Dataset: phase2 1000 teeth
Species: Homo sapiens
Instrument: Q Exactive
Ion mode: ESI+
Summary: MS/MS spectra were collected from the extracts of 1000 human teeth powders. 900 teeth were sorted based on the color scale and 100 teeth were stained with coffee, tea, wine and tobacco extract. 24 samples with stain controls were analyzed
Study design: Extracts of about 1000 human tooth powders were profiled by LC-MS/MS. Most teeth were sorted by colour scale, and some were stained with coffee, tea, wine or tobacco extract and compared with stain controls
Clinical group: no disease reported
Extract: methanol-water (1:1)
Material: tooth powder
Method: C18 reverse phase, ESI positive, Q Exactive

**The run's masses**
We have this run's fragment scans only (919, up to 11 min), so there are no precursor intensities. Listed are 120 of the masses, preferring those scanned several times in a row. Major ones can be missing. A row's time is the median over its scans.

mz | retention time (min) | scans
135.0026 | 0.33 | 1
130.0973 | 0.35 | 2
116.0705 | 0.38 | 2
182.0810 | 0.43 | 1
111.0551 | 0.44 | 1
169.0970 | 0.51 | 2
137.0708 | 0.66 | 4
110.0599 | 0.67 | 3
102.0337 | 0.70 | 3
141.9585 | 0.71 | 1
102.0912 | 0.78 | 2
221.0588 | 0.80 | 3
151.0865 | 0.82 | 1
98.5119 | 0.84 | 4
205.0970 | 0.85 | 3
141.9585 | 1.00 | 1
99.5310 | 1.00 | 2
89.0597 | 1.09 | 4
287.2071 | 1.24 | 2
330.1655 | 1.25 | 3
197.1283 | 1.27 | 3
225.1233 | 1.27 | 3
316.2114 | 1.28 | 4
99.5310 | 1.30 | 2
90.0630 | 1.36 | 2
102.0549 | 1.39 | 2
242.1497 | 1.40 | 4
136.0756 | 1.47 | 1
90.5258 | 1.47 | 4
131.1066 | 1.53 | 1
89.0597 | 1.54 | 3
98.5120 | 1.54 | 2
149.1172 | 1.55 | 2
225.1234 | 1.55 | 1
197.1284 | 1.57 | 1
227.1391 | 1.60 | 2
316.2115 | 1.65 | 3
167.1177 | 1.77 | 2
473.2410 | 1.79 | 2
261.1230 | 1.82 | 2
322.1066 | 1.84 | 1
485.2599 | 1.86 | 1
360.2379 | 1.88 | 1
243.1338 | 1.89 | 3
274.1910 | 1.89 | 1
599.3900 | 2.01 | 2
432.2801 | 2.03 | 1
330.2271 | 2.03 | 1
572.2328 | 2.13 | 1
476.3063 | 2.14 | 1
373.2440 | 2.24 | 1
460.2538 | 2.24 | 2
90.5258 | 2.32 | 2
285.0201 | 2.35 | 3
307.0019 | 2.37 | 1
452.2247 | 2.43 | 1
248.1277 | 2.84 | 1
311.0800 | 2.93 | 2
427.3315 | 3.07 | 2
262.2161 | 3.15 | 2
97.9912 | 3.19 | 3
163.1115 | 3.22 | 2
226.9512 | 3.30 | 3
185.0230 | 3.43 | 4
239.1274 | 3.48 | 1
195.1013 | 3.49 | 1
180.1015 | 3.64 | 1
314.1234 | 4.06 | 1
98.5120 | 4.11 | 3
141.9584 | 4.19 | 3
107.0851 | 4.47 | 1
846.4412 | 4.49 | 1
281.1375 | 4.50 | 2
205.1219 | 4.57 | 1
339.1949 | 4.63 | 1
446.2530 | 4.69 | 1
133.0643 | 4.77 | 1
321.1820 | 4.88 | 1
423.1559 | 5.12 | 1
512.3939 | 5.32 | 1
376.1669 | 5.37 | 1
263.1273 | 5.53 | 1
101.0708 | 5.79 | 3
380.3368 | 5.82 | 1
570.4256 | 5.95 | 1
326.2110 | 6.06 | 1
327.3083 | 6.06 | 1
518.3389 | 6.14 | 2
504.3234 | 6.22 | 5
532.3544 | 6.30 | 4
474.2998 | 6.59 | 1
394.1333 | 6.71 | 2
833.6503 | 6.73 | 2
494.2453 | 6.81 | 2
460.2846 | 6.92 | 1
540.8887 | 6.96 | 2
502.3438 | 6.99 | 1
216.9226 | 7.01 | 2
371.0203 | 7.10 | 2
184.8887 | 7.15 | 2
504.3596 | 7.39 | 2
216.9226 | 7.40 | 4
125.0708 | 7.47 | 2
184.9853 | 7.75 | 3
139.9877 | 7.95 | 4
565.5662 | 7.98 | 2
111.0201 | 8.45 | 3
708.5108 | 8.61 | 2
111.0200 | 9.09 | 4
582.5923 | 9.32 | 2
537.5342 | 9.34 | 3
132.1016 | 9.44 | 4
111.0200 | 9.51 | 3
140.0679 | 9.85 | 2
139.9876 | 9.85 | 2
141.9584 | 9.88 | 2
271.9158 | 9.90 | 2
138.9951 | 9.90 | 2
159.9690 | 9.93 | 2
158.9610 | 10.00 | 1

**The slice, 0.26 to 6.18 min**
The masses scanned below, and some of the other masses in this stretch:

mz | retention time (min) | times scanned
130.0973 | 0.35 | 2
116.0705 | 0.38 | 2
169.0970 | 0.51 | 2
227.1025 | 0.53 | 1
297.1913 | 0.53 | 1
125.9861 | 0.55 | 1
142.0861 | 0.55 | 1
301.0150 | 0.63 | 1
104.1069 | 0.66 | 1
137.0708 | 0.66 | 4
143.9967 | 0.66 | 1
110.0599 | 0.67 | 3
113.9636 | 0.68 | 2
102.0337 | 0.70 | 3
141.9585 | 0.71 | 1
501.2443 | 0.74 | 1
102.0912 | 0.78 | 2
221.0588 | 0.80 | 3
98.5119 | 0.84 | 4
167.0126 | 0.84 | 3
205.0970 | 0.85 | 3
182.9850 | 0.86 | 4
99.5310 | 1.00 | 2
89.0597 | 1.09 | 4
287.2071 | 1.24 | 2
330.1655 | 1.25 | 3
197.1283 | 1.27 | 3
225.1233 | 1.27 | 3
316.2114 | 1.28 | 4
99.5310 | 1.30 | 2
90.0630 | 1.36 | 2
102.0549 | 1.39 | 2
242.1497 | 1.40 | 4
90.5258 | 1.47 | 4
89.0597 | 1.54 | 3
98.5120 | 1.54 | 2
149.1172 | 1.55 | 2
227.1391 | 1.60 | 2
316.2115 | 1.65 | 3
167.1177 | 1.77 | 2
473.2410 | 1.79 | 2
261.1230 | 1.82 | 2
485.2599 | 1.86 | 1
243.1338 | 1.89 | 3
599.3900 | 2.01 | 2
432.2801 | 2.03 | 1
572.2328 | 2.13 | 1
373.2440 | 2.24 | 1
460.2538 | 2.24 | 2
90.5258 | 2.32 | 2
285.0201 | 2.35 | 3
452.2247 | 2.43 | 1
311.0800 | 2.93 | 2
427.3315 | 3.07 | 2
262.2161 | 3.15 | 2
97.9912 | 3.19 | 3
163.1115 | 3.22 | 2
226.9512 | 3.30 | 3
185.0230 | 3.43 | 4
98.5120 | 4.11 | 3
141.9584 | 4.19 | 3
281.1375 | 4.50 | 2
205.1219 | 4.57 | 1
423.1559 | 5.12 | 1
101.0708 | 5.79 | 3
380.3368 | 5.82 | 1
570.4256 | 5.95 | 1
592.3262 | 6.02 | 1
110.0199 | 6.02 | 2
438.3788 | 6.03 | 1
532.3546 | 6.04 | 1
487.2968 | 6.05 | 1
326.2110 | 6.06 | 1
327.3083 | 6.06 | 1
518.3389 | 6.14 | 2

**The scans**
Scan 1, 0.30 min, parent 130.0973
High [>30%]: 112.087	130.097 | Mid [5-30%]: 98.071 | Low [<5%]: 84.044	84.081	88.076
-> Ion formula C5H12N3O+; adduct and structure open. Estimated probability 1.00.
Peaks:
130.097 = C5H12N3O+ (precursor)
112.087 = C5H10N3+ (loss of H2O)
98.071 = C4H8N3+ (loss of CH4O)
Chance of each structure for C5H11N3O [M+H]+:
4-guanidinobutanal, N=C(N)NCCCC=O 0.25
2-hydroxypyrrolidine-1-carboximidamide, N=C(N)N1CCCC1O 0.09
CN1C(N)=NCCC1O (in silico) 0.04
2-(4,5-dihydro-1H-imidazol-2-ylamino)ethanol, OCCNC1=NCCN1 0.04
2-(2-amino-4,5-dihydroimidazol-1-yl)ethanol, NC1=NCCN1CCO 0.04
none of these 0.54

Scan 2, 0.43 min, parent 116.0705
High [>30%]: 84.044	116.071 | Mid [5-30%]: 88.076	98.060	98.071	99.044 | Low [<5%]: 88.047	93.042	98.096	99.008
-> Ion formula C5H10NO2+; adduct and structure open. Estimated probability 1.00.
Peaks:
116.071 = C5H10NO2+ (precursor)
99.044 = C5H7O2+ (loss of NH3)
98.060 = C5H8NO+ (loss of H2O)
88.076 = C4H10NO+ (loss of CO)
84.044 = C4H6NO+ (loss of CH4O)

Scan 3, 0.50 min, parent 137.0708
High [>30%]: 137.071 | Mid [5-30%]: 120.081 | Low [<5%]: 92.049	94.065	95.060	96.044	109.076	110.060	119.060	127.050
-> Ion formula C7H9N2O+; adduct and structure open. Estimated probability 1.00.
Peaks:
137.071 = C7H9N2O+ (precursor)
119.060 = C7H7N2+ (loss of H2O)
110.060 = C6H8NO+ (loss of HCN)
109.076 = C6H9N2+ (loss of CO)
96.044 = C5H6NO+ (loss of C2H3N)
95.060 = C5H7N2+ (loss of C2H2O)
94.065 = C6H8N+ (loss of HNCO)
92.049 = C6H6N+ (loss of CH3NO)

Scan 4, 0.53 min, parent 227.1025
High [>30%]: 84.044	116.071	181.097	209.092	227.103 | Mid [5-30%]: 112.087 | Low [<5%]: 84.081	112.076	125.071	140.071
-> Tentatively PyroGlu-Pro, O=C1CCC(C(=O)N2CCCC2C(=O)O)N1 or a related isomer (C10H14N2O4, [M+H]+). Estimated probability 0.53. Class: Carboxylic acids and derivatives.
Peaks:
227.103 = C10H15N2O4+ (precursor)
209.092 = C10H13N2O3+ (loss of H2O)
181.097 = C9H13N2O2+ (loss of CH2O2)
125.071 = C6H9N2O+ (loss of C4H6O3)
116.071 = C5H10NO2+ (loss of C5H5NO2)
112.076 = C6H10NO+ (loss of C4H5NO3)
84.044 = C4H6NO+ (loss of C6H9NO3)

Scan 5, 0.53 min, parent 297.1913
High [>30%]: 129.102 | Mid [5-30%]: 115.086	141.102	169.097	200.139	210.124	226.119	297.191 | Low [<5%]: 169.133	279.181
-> Tentative composition C14H25N4O3+. Estimated probability 0.86. Class: Carboxylic acids and derivatives.
Peaks:
297.191 = C14H25N4O3+ (precursor)
226.119 = C10H16N3O3+ (loss of C4H9N)
210.124 = C10H16N3O2+ (loss of C4H9NO)
200.139 = C9H18N3O2+ (loss of C5H7NO)
169.133 = C9H17N2O+ (loss of C5H8N2O2)
169.097 = C8H13N2O2+ (loss of C6H12N2O)
141.102 = C7H13N2O+ (loss of C7H12N2O2)
129.102 = C6H13N2O+ (loss of C8H12N2O2)
115.086 = C5H11N2O+ (loss of C9H14N2O2)
Chance of each structure for C14H24N4O3 [M+H]+:
CC1NC(=O)C(CCCCN)NC(=O)C2CCCN2C1=O 0.09
CC1NC(=O)C2CCCN2C(=O)C(CCCN)N(C)C1=O (in silico) 0.05
CC1NC(=O)C2CCCN2C(=O)C(CCCCN)NC1=O (in silico) 0.04
none of these 0.82

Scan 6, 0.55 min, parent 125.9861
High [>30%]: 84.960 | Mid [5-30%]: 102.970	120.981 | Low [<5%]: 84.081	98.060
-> Probably not a sample metabolite as such: calcium adduct ion, CaC3H4NO2+. Estimated probability 0.65.

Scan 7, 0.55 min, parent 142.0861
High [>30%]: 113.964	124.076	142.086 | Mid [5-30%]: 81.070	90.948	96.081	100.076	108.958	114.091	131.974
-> Ion formula C7H12NO2+; adduct and structure open.

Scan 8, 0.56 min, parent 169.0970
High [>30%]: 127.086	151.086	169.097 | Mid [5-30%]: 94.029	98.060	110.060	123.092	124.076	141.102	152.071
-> Ion formula C8H13N2O2+; adduct and structure open. Estimated probability 1.00.
Peaks:
169.097 = C8H13N2O2+ (precursor)
152.071 = C8H10NO2+ (loss of NH3)
151.086 = C8H11N2O+ (loss of H2O)
141.102 = C7H13N2O+ (loss of CO)
127.086 = C6H11N2O+ (loss of C2H2O)
124.076 = C7H10NO+ (loss of CH3NO)
123.092 = C7H11N2+ (loss of CH2O2)
110.060 = C6H8NO+ (loss of C2H5NO)
98.060 = C5H8NO+ (loss of C3H5NO)
94.029 = C5H4NO+ (loss of C3H9NO)

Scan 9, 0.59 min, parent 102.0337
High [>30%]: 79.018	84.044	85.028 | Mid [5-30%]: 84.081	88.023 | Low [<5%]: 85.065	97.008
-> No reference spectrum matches. Formula: undetermined.

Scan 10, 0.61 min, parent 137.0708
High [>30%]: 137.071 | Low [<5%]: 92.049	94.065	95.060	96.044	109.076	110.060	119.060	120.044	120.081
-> Ion formula C7H9N2O+; adduct and structure open. Estimated probability 1.00.
Peaks:
137.071 = C7H9N2O+ (precursor)
120.044 = C7H6NO+ (loss of NH3)
119.060 = C7H7N2+ (loss of H2O)
110.060 = C6H8NO+ (loss of HCN)
109.076 = C6H9N2+ (loss of CO)
96.044 = C5H6NO+ (loss of C2H3N)
95.060 = C5H7N2+ (loss of C2H2O)
94.065 = C6H8N+ (loss of HNCO)
92.049 = C6H6N+ (loss of CH3NO)

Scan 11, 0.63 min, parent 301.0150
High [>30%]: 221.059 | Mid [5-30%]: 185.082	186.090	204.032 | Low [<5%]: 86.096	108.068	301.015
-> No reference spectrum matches. Formula candidates: C10H10ClN4O3S+, score 0.28. Neutral losses: SO3 to 221.059.

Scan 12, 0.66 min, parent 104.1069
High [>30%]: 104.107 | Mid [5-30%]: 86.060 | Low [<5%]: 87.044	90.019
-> Tentative composition C5H14NO+.

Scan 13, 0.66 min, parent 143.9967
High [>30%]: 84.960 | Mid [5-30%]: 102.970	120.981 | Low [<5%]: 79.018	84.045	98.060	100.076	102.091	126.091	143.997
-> Probably not a sample metabolite as such: calcium adduct ion, CaC3H6NO3+. Estimated probability 0.58.

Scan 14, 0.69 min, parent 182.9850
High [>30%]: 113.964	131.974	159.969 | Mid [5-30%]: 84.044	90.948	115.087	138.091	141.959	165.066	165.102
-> Probably not a sample metabolite as such: iron adduct ion, FeC5H7N2O2+. Estimated probability 0.91.

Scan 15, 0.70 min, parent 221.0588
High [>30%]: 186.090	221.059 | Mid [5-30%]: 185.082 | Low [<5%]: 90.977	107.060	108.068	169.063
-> Ion C10H10ClN4+, likely [M+H]+ of C10H9ClN4; structure open. Estimated probability 0.98.
Peaks:
221.059 = C10H10ClN4+ (precursor)
186.090 = C10H10N4+•
185.082 = C10H9N4+ (loss of HCl)
Chance of each structure for C10H9ClN4 [M+H]+:
4-N-(6-chloropyridazin-3-yl)benzene-1,4-diamine, Nc1ccc(Nc2ccc(Cl)nn2)cc1 0.15
4-N-(5-chloropyrimidin-2-yl)benzene-1,4-diamine, Nc1ccc(Nc2ncc(Cl)cn2)cc1 0.04
Nc1ccc(Nc2nccc(Cl)n2)cc1 (in silico) 0.03
none of these 0.78

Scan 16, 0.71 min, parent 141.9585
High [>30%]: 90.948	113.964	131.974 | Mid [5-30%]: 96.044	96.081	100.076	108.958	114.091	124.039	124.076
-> Probably not a sample metabolite as such: iron adduct ion, FeC3H4NO2+. Estimated probability 0.97.

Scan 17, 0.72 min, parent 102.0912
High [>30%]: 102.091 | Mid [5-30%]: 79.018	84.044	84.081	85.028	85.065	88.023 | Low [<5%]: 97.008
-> Ion formula C5H12NO+; adduct and structure open.

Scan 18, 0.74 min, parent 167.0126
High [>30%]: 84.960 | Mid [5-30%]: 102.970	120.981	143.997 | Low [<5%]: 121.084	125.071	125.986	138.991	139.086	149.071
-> Reads as inorganic or metal-containing ion. Estimated probability 0.80.

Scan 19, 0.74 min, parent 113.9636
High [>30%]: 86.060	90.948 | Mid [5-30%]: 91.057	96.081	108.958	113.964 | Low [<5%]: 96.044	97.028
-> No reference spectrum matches. Formula: undetermined.

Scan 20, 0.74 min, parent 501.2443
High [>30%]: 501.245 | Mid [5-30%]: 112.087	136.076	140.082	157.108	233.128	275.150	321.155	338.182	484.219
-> [M+H]+ of C24H32N6O6; probably Arg-Tyr-Tyr, NC(N)=NCCCC(N)C(=O)NC(Cc1ccc(O)cc1)C(=O)NC(Cc1ccc(O)cc1)C(=O)O or a near isomer. Estimated probability 0.73. Class: Polypeptides.
Peaks:
501.245 = C24H33N6O6+ (precursor)
484.219 = C24H30N5O6+ (loss of NH3)
338.182 = C15H24N5O4+ (loss of C9H9NO2)
321.155 = C15H21N4O4+ (loss of C9H12N2O2)
233.128 = C13H17N2O2+
157.108 = C6H13N4O+
140.082 = C6H10N3O+
136.076 = C8H10NO+
112.087 = C5H10N3+

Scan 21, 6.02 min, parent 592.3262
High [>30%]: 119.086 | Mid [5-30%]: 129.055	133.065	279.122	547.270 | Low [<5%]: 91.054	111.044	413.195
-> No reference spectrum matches. Formula candidates: C35H46NO7+, score 0.66. Under C35H46NO7+: fragment formulas: 547.270 C33H39O7+, 279.122 C15H19O5+, 133.065 C9H9O+, 129.055 C6H9O3+, 119.086 C9H11+, 111.044 C6H7O2+.

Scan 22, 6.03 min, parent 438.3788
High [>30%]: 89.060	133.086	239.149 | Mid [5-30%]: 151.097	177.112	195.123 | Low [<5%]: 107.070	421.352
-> Ion C23H52NO6+, likely [M+NH4]+ of C23H48O6; structure open. Estimated probability 0.89.
Peaks:
239.149 = C10H23O6+ (loss of C13H29N)
195.123 = C8H19O5+
151.097 = C6H15O4+
Chance of each structure for C23H48O6 [M+NH4]+:
2-[2-[2-[2-(2-tridecoxyethoxy)ethoxy]ethoxy]ethoxy]ethanol, CCCCCCCCCCCCCOCCOCCOCCOCCOCCO 0.20
CCCCCCCCCCCC(C)OCCOCCOCCOCCOCCO (in silico) 0.11
none of these 0.69

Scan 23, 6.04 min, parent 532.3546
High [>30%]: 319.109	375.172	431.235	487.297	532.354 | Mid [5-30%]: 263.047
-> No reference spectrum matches. Formula candidates: C31H51NO4P+, score 0.37. Neutral losses: C2H7N to 487.297.

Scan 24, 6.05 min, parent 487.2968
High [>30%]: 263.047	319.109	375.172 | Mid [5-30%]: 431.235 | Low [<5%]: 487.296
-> [M+H]+ of C29H43O4P; best candidate, uncertain: CC(C)(C)c1cc2c(c(C(C)(C)C)c1)OP(=O)(O)Oc1c(cc(C(C)(C)C)cc1C(C)(C)C)C2. Estimated probability 0.54. Class: Organic phosphoric acids and derivatives.
Peaks:
487.296 = C29H44O4P+ (precursor)
431.235 = C25H36O4P+ (loss of C4H8)
375.172 = C21H28O4P+ (loss of C8H16)
319.109 = C17H20O4P+ (loss of C12H24)
263.047 = C13H12O4P+
Chance of each structure for C29H43O4P [M+H]+:
CC(C)(C)c1cc2c(c(C(C)(C)C)c1)OP(=O)(O)Oc1c(cc(C(C)(C)C)cc1C(C)(C)C)C2 0.54
CC(C)(C)c1ccc2c(C(C)(C)C)c1Cc1c(C(C)(C)C)ccc(c1C(C)(C)C)OP(=O)(O)O2 0.04
COP1(=O)Oc2c(cc(C(C)(C)C)cc2C(C)(C)C)-c2cc(C(C)(C)C)cc(C(C)(C)C)c2O1 0.04
CC(C)(C)c1cc2c(c(C(C)(C)C)c1)Cc1c(cc(C(C)(C)C)cc1C(C)(C)C)OP(=O)(O)O2 0.04
none of these 0.34

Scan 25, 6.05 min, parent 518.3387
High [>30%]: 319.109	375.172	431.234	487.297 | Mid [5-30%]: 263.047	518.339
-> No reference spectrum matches. Formula candidates: C30H49NO4P+, score 0.37. Neutral losses: CH5N to 487.297.

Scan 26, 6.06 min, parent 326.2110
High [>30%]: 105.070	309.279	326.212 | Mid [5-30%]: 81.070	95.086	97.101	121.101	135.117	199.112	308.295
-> Tentative composition C21H28NO2+. Estimated probability 0.81.
Peaks:
326.212 = C21H28NO2+ (precursor)
199.112 = C14H15O+ (loss of C7H13NO)
135.117 = C10H15+ (loss of C11H13NO2)
121.101 = C9H13+
105.070 = C8H9+
97.101 = C7H13+
95.086 = C7H11+
81.070 = C6H9+

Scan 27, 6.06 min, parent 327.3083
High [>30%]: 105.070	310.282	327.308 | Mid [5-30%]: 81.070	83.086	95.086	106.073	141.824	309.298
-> Ion formula C20H40NO2+; adduct and structure open. The selected precursor is its M+1 isotope peak.

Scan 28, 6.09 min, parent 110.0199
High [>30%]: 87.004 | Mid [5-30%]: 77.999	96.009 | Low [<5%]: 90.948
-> Reads as inorganic or metal-containing ion. Estimated probability 0.92.

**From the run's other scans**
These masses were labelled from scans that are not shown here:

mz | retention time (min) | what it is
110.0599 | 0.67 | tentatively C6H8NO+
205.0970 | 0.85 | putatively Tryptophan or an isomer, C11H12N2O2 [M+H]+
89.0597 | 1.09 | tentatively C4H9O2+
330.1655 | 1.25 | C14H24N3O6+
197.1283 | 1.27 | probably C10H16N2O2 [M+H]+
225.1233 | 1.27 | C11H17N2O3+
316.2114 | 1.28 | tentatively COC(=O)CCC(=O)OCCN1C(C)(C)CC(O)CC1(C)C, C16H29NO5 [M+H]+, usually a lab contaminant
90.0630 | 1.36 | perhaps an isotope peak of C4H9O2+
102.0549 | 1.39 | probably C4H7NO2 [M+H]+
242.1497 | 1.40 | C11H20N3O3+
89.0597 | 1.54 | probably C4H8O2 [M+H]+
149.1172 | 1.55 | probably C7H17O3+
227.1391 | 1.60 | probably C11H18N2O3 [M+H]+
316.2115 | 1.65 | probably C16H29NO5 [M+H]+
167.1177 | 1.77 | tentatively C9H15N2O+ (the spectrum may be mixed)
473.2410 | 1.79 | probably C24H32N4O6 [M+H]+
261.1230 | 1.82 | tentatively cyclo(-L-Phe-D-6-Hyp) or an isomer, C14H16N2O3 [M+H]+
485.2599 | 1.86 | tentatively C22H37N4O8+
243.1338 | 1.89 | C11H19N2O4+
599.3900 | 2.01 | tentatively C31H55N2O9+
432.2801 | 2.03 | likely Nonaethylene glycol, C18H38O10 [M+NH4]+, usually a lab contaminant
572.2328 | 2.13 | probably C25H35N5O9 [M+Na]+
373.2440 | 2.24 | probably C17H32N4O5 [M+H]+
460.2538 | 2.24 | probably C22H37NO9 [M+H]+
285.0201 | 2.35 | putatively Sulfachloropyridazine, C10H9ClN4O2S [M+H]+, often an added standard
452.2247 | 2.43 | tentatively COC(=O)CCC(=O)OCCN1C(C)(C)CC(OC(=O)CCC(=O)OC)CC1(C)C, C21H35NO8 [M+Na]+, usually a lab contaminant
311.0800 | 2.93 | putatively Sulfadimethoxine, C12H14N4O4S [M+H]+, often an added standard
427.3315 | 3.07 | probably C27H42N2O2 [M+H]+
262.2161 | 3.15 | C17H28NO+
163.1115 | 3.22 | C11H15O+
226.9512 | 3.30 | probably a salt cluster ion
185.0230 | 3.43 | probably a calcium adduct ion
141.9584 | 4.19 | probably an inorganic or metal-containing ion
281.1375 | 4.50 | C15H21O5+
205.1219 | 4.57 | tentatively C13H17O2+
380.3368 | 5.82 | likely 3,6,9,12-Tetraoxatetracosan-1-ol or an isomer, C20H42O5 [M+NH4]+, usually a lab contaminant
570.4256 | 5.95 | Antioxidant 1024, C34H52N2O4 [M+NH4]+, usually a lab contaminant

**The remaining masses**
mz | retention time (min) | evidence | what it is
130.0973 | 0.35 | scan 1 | C5H12N3O+
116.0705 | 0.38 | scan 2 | C5H10NO2+
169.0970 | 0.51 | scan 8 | C8H13N2O2+
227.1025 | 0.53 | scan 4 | tentatively PyroGlu-Pro or an isomer, C10H14N2O4 [M+H]+
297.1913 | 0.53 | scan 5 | tentatively C14H25N4O3+
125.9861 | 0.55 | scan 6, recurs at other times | probably a calcium adduct ion (perhaps background, or a peak's tail)
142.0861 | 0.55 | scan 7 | probably C7H12NO2+
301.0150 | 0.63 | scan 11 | unknown
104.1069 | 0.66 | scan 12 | tentatively C5H14NO+
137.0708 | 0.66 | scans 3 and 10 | C7H9N2O+
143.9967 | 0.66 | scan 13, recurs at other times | probably a calcium adduct ion (perhaps background, or a peak's tail)
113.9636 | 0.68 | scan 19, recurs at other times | unknown (perhaps background, or a peak's tail)
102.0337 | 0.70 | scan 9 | unknown
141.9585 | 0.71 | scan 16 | probably an iron adduct ion
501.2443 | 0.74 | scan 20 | likely Arg-Tyr-Tyr or an isomer, C24H32N6O6 [M+H]+
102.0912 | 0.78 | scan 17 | probably C5H12NO+
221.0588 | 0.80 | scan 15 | probably C10H9ClN4 [M+H]+
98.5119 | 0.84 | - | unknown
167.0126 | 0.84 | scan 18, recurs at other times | probably an inorganic or metal-containing ion (perhaps background, or a peak's tail)
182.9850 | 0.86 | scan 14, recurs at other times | probably an iron adduct ion (perhaps background, or a peak's tail)
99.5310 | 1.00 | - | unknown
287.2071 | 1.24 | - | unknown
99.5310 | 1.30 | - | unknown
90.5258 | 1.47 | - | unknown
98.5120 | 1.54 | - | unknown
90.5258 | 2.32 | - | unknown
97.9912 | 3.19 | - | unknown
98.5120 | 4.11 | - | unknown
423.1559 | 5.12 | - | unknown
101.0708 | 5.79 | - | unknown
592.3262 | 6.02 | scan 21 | unknown
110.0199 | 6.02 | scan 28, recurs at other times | probably an inorganic or metal-containing ion (perhaps background, or a peak's tail)
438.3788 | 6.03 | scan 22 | probably C23H48O6 [M+NH4]+
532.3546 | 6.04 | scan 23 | unknown
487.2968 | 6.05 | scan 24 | tentatively CC(C)(C)c1cc2c(c(C(C)(C)C)c1)OP(=O)(O)Oc1c(cc(C(C)(C)C)cc1C(C)(C)C)C2, C29H43O4P [M+H]+, usually a lab contaminant
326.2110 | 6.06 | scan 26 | tentatively C21H28NO2+
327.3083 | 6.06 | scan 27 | perhaps an isotope peak of C20H40NO2+
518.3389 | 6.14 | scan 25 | unknown